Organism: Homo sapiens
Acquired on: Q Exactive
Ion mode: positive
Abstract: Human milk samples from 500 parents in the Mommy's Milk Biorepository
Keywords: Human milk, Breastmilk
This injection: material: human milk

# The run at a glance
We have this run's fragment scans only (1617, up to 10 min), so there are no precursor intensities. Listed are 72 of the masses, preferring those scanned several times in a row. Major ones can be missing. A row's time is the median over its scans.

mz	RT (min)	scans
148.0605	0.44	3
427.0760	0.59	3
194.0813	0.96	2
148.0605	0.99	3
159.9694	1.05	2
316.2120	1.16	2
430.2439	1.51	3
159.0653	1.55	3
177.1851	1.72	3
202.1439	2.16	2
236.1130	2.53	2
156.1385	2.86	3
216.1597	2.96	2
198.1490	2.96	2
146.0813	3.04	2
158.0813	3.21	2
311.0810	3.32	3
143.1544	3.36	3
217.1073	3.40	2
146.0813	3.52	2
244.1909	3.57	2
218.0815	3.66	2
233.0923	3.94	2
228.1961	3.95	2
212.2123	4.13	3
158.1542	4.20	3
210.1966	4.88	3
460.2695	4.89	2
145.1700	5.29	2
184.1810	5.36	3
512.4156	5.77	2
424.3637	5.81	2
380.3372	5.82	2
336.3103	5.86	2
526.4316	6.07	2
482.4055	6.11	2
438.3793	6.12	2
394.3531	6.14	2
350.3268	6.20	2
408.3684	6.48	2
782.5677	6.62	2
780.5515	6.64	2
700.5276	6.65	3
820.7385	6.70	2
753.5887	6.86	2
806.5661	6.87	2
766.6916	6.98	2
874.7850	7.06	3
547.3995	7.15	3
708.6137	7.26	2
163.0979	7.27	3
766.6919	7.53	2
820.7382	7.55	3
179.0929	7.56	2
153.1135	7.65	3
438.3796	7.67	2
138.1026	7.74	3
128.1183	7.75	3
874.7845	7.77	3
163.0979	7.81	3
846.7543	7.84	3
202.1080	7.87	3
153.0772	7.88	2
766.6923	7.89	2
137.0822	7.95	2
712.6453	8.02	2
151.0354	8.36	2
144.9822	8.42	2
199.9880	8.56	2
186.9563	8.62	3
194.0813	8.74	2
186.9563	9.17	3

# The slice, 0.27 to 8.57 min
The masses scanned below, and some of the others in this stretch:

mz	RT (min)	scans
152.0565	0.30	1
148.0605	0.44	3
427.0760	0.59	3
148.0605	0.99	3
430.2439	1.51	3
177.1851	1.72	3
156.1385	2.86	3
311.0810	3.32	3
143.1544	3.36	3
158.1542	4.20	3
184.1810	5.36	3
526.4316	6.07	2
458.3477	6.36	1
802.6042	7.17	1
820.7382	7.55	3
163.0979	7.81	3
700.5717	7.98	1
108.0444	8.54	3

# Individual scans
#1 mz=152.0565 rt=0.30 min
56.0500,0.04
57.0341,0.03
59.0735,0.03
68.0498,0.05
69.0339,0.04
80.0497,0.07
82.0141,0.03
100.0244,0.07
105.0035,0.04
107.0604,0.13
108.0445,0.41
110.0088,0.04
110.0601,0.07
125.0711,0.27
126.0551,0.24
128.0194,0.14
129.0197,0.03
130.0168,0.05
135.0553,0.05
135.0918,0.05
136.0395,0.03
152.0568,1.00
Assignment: Ion formula probably C5H6N5O+. This spectrum alone may not be enough to confirm it.

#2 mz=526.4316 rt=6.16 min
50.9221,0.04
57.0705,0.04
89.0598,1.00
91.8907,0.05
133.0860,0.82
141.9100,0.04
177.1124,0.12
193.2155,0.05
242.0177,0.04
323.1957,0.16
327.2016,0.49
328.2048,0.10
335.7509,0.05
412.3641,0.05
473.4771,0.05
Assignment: [M+NH4]+ of C27H56O8; a weak lead is CCCCCCCCCCCCCOCCOCCOCCOCCOCCOCCOCCO or something close to it. Confidence 0.65. Likely class: Organooxygen compounds. This scan alone may not settle the call.
Peak formulas, by exact mass: 57.0705 C4H9+; 327.2016 C14H31O8+

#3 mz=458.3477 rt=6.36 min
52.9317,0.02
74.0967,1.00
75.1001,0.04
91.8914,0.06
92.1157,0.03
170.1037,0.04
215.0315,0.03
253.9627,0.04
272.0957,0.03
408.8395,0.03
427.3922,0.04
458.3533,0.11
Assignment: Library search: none. Ranked ion formulas (unconfirmed): C25H48NO6+, score 0.32. Fragments with one fitting formula: 74.0967 C4H12N+.

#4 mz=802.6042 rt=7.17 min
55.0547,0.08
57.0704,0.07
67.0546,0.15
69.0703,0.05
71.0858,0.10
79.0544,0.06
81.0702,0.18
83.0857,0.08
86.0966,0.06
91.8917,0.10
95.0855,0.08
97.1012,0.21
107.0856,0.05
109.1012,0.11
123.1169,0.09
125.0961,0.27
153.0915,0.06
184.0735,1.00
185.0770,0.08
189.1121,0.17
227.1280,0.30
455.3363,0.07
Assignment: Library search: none. Formula: undetermined. Fragments with one fitting formula: 153.0915 C9H13O2+, 125.0961 C8H13O+, 123.1169 C9H15+, 109.1012 C8H13+, 107.0856 C8H11+, 97.1012 C7H13+, 95.0855 C7H11+, 86.0966 C5H12N+, 83.0857 C6H11+, 81.0702 C6H9+, 79.0544 C6H7+, 71.0858 C5H11+, 69.0703 C5H9+, 67.0546 C5H7+, 57.0704 C4H9+, 55.0547 C4H7+.

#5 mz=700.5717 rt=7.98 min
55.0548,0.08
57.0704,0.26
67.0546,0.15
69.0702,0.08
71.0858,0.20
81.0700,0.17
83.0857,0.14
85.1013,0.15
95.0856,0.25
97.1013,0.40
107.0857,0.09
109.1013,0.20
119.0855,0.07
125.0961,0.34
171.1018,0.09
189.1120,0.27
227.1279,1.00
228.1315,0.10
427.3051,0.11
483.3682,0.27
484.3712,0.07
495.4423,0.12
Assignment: Ion formula probably C40H78NO8+.
Peak formulas, by exact mass: 55.0548 C4H7+; 57.0704 C4H9+; 67.0546 C5H7+; 69.0702 C5H9+; 71.0858 C5H11+; 81.0700 C6H9+; 83.0857 C6H11+; 85.1013 C6H13+; 95.0856 C7H11+; 97.1013 C7H13+; 107.0857 C8H11+; 109.1013 C8H13+; 119.0855 C9H11+; 125.0961 C8H13O+; 171.1018 C9H15O3+; 189.1120 C9H17O4+; 227.1279 C12H19O4+; 427.3051 C24H43O6+; 483.3682 C28H51O6+; 495.4423 C31H59O4+

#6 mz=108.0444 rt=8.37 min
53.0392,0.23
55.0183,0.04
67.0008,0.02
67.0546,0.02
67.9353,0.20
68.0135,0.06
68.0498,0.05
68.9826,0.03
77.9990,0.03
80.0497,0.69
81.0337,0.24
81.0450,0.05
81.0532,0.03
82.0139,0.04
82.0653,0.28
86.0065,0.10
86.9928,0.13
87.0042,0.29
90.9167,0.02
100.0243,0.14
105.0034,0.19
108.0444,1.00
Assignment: The ion is C6H6NO+. May be an in-source fragment.

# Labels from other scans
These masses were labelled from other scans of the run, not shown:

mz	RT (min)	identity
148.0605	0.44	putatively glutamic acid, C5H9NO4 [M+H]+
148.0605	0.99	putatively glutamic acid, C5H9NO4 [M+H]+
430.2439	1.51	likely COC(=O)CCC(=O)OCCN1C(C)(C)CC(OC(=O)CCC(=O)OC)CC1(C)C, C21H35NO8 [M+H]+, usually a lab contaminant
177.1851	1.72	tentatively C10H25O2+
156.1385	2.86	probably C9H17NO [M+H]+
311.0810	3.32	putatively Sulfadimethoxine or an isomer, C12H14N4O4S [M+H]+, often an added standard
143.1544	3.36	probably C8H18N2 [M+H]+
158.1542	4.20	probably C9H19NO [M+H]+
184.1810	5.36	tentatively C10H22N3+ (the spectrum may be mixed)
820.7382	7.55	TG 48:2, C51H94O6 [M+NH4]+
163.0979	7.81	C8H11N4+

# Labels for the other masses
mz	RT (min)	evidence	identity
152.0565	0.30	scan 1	tentatively C5H6N5O+
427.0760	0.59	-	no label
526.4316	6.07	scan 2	tentatively CCCCCCCCCCCCCOCCOCCOCCOCCOCCOCCOCCO or an isomer, C27H56O8 [M+NH4]+, usually a lab contaminant
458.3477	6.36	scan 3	no label
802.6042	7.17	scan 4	no label
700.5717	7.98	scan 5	tentatively C40H78NO8+
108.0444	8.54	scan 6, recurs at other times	probably C6H6NO+ (perhaps background, or a peak's tail)